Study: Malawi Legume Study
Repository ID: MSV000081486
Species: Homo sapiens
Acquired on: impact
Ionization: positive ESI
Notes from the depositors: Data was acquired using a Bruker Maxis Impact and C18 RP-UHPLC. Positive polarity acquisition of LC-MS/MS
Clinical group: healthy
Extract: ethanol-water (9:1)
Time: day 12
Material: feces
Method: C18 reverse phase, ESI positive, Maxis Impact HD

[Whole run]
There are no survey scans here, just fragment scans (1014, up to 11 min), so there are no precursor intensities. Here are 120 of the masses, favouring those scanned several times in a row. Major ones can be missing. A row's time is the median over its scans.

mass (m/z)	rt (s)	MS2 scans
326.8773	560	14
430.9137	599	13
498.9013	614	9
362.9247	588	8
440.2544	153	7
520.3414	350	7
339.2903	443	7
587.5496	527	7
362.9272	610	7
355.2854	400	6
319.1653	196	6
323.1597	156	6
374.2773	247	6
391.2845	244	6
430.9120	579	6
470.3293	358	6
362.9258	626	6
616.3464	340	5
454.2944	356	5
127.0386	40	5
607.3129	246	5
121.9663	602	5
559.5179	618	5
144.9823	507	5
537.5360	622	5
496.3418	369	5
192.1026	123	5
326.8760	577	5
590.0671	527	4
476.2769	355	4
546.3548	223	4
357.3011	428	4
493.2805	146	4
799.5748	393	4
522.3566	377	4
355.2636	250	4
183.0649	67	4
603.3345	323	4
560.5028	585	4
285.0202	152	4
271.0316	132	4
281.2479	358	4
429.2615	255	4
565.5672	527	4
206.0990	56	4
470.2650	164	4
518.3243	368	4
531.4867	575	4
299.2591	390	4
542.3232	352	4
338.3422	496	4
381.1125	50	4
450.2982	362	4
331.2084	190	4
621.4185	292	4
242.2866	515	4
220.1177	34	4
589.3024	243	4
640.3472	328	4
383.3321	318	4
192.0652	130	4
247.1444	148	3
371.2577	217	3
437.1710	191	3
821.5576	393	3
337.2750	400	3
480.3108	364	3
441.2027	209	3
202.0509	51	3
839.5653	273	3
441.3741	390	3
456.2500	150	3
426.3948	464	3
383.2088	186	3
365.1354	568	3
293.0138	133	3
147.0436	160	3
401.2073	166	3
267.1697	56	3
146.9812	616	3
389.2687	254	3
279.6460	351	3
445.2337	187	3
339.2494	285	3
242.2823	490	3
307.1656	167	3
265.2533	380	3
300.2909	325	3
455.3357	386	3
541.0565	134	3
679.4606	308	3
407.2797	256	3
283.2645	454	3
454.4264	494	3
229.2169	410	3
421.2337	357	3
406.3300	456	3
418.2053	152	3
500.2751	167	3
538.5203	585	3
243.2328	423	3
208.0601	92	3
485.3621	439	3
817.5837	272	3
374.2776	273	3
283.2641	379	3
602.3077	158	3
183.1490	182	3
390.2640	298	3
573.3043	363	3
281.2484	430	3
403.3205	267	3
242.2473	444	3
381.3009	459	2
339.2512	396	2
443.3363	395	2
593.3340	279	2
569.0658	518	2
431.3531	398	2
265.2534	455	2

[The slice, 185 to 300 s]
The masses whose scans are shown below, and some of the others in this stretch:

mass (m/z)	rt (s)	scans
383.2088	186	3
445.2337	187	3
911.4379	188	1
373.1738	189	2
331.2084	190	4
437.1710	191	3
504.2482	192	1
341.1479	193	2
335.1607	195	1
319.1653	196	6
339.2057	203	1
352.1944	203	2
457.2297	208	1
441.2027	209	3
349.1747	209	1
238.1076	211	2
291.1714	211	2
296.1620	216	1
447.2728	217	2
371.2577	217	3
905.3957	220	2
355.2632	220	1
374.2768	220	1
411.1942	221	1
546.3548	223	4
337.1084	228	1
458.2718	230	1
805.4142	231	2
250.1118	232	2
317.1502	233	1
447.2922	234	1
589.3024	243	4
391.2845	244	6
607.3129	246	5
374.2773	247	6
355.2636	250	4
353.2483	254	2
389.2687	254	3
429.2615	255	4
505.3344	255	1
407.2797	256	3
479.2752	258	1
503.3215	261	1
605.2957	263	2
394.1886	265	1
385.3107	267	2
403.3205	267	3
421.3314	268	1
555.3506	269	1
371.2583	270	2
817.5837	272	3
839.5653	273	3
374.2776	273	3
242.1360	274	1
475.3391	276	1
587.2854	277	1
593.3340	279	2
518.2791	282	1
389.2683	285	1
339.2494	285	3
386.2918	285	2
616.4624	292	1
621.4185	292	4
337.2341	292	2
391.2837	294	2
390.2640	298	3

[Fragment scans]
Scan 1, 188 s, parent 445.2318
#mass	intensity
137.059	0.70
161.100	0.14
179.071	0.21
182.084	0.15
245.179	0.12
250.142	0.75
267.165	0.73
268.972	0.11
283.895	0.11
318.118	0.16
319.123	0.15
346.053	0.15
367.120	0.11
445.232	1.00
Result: Tentative composition C24H33N2O6+. A better scan would help confirm this.

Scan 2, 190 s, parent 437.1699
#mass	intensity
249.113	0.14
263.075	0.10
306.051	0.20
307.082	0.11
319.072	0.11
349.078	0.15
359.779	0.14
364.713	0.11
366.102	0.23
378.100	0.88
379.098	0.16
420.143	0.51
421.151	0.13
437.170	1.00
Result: Tentative composition C24H25N2O6+. A better scan would help confirm this.
Fragment ions: 437.170 C24H25N2O6+ precursor; 420.143 C24H22NO6+ (loss of NH3); 378.100 C21H16NO6+ (loss of C3H9N); 319.072 C18H11N2O4+; 249.113 C14H17O4+

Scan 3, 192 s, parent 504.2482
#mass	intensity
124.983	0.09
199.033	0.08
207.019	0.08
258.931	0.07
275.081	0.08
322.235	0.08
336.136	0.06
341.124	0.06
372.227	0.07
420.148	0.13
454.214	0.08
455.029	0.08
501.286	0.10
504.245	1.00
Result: Tentative composition C27H35N3NaO5+. This ion alone may not settle the call.

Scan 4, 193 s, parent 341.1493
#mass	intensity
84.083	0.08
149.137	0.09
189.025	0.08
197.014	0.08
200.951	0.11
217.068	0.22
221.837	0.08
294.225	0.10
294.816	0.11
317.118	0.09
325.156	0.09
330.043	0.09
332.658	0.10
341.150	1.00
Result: Tentative composition C17H22N2NaO4+. A better scan would help confirm this.

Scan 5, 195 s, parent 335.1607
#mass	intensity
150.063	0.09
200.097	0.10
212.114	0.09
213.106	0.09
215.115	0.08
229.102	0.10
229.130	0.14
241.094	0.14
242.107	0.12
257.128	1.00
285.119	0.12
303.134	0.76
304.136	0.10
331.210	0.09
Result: Ion C17H23N2O5+, likely [M+H]+ of C17H22N2O5; structure open.
Fragment ions: 303.134 C16H19N2O4+ (loss of CH4O); 257.128 C15H17N2O2+ (loss of C2H6O3)

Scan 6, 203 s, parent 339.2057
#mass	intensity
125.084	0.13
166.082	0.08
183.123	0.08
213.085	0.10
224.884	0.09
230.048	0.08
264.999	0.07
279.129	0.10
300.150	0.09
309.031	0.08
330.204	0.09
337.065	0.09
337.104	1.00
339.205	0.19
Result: Tentative composition C21H27N2O2+. A better scan would help confirm this.

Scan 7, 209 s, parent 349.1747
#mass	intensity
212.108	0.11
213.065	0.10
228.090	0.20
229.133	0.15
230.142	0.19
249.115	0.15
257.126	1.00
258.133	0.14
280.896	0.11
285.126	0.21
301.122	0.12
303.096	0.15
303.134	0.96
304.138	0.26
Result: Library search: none. Formula: undetermined. Neutral losses: C2H6O to 303.134.

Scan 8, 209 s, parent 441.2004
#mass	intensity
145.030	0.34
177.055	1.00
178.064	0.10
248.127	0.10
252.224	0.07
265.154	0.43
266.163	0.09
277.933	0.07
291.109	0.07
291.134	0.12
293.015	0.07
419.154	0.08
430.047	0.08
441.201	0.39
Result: [M+H]+ of C24H28N2O6; probably Diferuloyl putrescine, COc1cc(C=CC(=O)NCCCCNC(=O)C=Cc2ccc(O)c(OC)c2)ccc1O or a near isomer. Likely class: Cinnamic acids and derivatives.
Fragment ions: 441.201 C24H29N2O6+ precursor; 291.134 C15H19N2O4+; 265.154 C14H21N2O3+; 248.127 C14H18NO3+; 178.064 C13H8N+; 177.055 C10H9O3+
Ranked candidates for C24H28N2O6 [M+H]+: Diferuloyl putrescine, COc1cc(C=CC(=O)NCCCCNC(=O)C=Cc2ccc(O)c(OC)c2)ccc1O 44%; COc1ccc(C=CC(=O)NCCCCNC(=O)C=Cc2ccc(OC)c(O)c2)cc1O 8%; none of these 48%

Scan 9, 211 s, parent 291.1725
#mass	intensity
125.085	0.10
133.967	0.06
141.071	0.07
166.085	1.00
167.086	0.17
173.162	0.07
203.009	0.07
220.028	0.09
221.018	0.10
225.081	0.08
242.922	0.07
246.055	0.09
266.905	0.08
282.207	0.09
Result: Tentative composition C16H23N2O3+. A better scan would help confirm this.
Fragment ions: 166.085 C9H12NO2+; 141.071 C11H9+

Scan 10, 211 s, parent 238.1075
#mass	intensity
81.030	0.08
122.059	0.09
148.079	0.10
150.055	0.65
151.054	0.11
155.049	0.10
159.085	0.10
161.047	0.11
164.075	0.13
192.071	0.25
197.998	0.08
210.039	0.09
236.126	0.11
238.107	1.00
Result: Ion C12H16NO4+, likely [M+H]+ of C12H15NO4; structure open.

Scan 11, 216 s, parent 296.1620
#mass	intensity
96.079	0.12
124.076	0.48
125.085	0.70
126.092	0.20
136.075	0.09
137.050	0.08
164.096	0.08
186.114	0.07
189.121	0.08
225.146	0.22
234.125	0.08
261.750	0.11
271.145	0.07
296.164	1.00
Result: Tentative composition C19H22NO2+. A better scan would help confirm this.

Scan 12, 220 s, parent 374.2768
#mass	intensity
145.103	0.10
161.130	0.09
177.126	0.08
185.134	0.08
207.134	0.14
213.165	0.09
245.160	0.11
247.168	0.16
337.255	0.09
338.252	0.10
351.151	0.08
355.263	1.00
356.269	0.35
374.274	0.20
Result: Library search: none. Formula: undetermined.

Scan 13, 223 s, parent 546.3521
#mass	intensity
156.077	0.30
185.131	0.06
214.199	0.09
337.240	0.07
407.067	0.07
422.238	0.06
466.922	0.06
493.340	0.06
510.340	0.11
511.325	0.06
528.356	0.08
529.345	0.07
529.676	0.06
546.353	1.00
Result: The ion is C30H48N3O6+. A better scan would help confirm this.

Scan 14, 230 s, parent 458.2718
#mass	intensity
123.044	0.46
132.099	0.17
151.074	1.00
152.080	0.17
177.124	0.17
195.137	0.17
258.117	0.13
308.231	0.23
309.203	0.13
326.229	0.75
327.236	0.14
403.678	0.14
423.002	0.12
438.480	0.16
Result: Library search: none. Formula: undetermined. Neutral losses: C5H8O4 to 326.229.

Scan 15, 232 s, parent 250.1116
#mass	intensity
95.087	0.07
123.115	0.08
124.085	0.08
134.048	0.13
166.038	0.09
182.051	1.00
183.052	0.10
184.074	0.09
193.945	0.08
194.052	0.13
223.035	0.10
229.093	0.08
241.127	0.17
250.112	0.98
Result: The ion is C11H16N5S+. A better scan would help confirm this.

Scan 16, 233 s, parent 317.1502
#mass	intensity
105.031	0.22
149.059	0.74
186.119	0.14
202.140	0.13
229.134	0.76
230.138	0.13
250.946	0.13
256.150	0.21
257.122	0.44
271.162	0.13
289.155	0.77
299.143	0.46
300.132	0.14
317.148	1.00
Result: Ion C17H21N2O4+, likely [M+H]+ of C17H20N2O4; structure open.

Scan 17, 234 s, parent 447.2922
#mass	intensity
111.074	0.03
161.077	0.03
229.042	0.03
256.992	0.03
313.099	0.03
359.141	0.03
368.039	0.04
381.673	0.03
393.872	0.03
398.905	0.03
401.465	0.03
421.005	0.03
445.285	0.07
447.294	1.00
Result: Tentative composition C21H44NaO8+. This ion alone may not settle the call.

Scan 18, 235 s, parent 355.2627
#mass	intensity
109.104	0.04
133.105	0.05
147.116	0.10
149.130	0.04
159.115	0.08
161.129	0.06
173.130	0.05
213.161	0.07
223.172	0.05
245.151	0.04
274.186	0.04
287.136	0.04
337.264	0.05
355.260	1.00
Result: Tentative composition C24H35O2+. Possibly formed in the source.

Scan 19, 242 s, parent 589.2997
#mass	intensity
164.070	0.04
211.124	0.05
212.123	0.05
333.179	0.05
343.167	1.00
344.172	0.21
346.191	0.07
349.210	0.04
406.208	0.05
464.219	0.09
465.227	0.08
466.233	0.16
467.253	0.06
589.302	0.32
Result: Ion C33H41N4O6+, likely [M+H]+ of C33H40N4O6; structure open. Likely class: Tetrapyrroles and derivatives.
Fragment ions: 467.253 C27H35N2O5+; 466.233 C26H32N3O5+; 465.227 C28H33O6+; 346.191 C22H24N3O+; 212.123 C6H18N3O5+; 211.124 C14H15N2+
Ranked candidates for C33H40N4O6 [M+H]+: C=CC1=C(C)C(CC2=NC(=Cc3[nH]c(CC4NC(=O)C(C)=C4CC)c(C)c3CCC(=O)O)C(CCC(=O)O)=C2C)NC1=O 43%; C=CC1=C(C)C(=O)NC1CC1=NC(=Cc2[nH]c(CC3NC(=O)C(CC)=C3C)c(C)c2CCC(=O)O)C(CCC(=O)O)=C1C 6%; none of these 51%

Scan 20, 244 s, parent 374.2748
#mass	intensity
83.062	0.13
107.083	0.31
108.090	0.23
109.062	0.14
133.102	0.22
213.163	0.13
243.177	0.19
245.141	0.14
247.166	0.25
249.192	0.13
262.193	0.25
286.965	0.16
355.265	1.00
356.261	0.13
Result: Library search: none. Formula: undetermined. Small ions: 133.102 C10H13+, 83.062 C4H7N2+.

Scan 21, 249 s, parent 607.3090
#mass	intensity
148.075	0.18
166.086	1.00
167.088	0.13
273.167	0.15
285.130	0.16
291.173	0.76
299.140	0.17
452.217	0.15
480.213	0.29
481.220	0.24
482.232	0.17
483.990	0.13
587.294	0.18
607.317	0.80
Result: Tentative composition C33H43N4O7+. A better scan would help confirm this.
Fragment ions: 607.317 C33H43N4O7+ precursor; 481.220 C28H33O7+; 480.213 C26H30N3O6+; 452.217 C25H30N3O5+; 299.140 C17H19N2O3+; 166.086 C9H12NO2+; 148.075 C9H10NO+

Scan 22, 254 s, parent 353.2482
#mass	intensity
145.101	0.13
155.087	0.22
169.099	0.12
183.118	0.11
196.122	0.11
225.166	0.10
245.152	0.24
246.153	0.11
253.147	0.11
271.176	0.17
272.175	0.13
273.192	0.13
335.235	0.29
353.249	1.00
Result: The ion is C24H33O2+.

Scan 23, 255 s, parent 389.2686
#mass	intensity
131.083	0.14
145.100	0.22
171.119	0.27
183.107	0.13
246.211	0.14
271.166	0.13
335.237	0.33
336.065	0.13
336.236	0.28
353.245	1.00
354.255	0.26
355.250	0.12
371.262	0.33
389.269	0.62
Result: The ion is C24H37O4+.

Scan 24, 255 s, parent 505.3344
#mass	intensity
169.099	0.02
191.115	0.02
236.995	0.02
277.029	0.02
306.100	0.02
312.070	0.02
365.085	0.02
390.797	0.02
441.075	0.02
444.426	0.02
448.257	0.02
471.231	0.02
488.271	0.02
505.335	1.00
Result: The ion is C24H50NaO9+. This ion alone may not settle the call.

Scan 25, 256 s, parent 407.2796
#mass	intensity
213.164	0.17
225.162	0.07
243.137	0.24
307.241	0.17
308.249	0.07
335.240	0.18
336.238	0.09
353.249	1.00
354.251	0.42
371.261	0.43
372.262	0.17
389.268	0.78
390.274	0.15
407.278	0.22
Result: Tentatively 3-alpha-7-beta-12-keto, CC(CCC(=O)O)C1CCC2C3C(O)CC4CC(O)CCC4(C)C3CC(=O)C12C (C24H38O5, [M+H]+). Likely class: Steroids and steroid derivatives.
Fragment ions: 407.278 C24H39O5+ precursor; 389.268 C24H37O4+ (loss of H2O); 371.261 C24H35O3+ (loss of 2 H2O); 353.249 C24H33O2+ (loss of 3 H2O); 335.240 C24H31O+; 307.241 C23H31+; 213.164 C16H21+
Ranked candidates for C24H38O5 [M+H]+: 3-alpha-7-beta-12-keto, CC(CCC(=O)O)C1CCC2C3C(O)CC4CC(O)CCC4(C)C3CC(=O)C12C 56%; 3alpha,12beta-Dihydroxy-11-oxo-5beta-cholan-24-oic Acid, CC(CCC(=O)O)C1CCC2C3CCC4CC(O)CCC4(C)C3C(=O)C(O)C12C 5%; CC(CCC(=O)O)C1CC(=O)C2C3CCC4CC(O)CCC4(C)C3CC(O)C12C 4%; none of these 35%

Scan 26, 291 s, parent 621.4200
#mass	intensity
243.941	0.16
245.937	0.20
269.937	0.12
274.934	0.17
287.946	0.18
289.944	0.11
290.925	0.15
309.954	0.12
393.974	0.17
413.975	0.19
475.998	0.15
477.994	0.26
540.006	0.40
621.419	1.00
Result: The ion is C30H62NaO11+. This ion alone may not settle the call. Some main peaks are unassigned, so the spectrum may be mixed.

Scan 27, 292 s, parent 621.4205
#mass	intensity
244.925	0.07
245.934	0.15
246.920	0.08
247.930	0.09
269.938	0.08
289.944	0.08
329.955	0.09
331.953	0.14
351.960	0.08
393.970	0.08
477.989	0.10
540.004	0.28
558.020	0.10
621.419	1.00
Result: The ion is C30H62NaO11+. This ion alone may not settle the call.

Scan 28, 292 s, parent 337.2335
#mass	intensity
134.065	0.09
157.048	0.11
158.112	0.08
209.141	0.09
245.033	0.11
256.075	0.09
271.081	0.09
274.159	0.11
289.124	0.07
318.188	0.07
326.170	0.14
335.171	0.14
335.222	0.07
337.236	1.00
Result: The ion is C18H34NaO4+. This ion alone may not settle the call.

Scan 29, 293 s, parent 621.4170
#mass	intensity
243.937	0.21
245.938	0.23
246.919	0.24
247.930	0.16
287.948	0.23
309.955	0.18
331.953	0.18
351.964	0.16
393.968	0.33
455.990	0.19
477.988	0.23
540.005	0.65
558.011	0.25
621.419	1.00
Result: The ion is C30H62NaO11+. This ion alone may not settle the call. Some main peaks are unassigned, so the spectrum may be mixed.

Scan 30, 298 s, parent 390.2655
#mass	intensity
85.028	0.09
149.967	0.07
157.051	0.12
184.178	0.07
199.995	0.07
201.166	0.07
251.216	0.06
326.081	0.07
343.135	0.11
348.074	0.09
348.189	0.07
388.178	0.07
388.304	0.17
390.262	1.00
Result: Tentative composition C23H36NO4+. A better scan would help confirm this.

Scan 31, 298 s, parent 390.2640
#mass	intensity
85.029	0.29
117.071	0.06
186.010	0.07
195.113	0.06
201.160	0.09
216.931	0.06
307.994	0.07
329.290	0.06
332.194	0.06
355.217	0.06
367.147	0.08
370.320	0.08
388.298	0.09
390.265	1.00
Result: Tentative composition C23H36NO4+.

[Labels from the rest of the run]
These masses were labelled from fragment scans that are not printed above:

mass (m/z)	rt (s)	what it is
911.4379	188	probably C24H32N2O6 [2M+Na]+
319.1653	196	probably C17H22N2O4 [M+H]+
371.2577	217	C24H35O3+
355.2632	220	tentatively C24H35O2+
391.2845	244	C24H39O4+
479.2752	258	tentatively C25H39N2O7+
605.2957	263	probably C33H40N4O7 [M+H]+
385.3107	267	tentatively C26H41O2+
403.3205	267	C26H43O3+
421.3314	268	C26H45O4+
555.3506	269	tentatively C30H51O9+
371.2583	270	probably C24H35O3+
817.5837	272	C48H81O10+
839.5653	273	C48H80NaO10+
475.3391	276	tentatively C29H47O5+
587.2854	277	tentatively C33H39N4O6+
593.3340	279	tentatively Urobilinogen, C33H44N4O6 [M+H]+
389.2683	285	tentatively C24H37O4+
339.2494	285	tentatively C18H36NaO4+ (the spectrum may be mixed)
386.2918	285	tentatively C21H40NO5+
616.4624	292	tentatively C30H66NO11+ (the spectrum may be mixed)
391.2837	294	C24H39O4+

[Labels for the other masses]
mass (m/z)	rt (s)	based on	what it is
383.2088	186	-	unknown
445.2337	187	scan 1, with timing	probably [M+H]+ of the molecule that gives 911.4379 (C24H32N2O6)
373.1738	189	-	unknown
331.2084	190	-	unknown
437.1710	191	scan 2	tentatively C24H25N2O6+
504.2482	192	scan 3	tentatively C27H35N3NaO5+
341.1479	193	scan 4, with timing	probably [M+Na]+ of the molecule that gives 319.1653 (C17H22N2O4)
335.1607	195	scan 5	probably C17H22N2O5 [M+H]+
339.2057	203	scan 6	tentatively C21H27N2O2+
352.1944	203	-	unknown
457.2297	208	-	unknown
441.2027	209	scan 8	likely Diferuloyl putrescine or an isomer, C24H28N2O6 [M+H]+
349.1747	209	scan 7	unknown
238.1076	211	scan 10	probably C12H15NO4 [M+H]+
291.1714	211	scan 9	tentatively C16H23N2O3+
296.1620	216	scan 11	tentatively C19H22NO2+
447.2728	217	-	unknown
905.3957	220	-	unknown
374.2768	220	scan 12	unknown
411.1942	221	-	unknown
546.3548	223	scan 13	probably C30H48N3O6+
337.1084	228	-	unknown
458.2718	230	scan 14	unknown
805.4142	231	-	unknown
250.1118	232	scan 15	probably C11H16N5S+
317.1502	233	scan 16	probably C17H20N2O4 [M+H]+
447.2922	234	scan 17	tentatively C21H44NaO8+
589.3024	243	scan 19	probably C33H40N4O6 [M+H]+
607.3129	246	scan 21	tentatively C33H43N4O7+
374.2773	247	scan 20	unknown
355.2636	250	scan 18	tentatively C24H35O2+
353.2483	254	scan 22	probably C24H33O2+
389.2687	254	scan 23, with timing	probably [M+H-H2O]+ of the molecule that gives 407.2797 (tentatively 3-alpha-7-beta-12-keto)
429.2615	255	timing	probably [M+Na]+ of the molecule that gives 407.2797 (tentatively 3-alpha-7-beta-12-keto)
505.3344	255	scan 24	probably C24H50NaO9+
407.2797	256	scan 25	tentatively 3-alpha-7-beta-12-keto, C24H38O5 [M+H]+
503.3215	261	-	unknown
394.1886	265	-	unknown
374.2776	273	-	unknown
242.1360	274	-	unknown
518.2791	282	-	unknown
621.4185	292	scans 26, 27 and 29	probably C30H62NaO11+ (the spectrum may be mixed)
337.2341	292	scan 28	probably C18H34NaO4+
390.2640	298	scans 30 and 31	tentatively C23H36NO4+

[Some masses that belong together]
- At 188 s, 2 masses probably come from one molecule, C24H32N2O6: 911.4379 [2M+Na]+ and 445.2337 [M+H]+.
- At 196 s, 2 masses probably come from one molecule, C17H22N2O4: 319.1653 [M+H]+ and 341.1479 [M+Na]+.
- At 256 s, 3 masses probably come from one molecule, tentatively 3-alpha-7-beta-12-keto (C24H38O5): 407.2797 [M+H]+, 429.2615 [M+Na]+ and 389.2687 [M+H-H2O]+.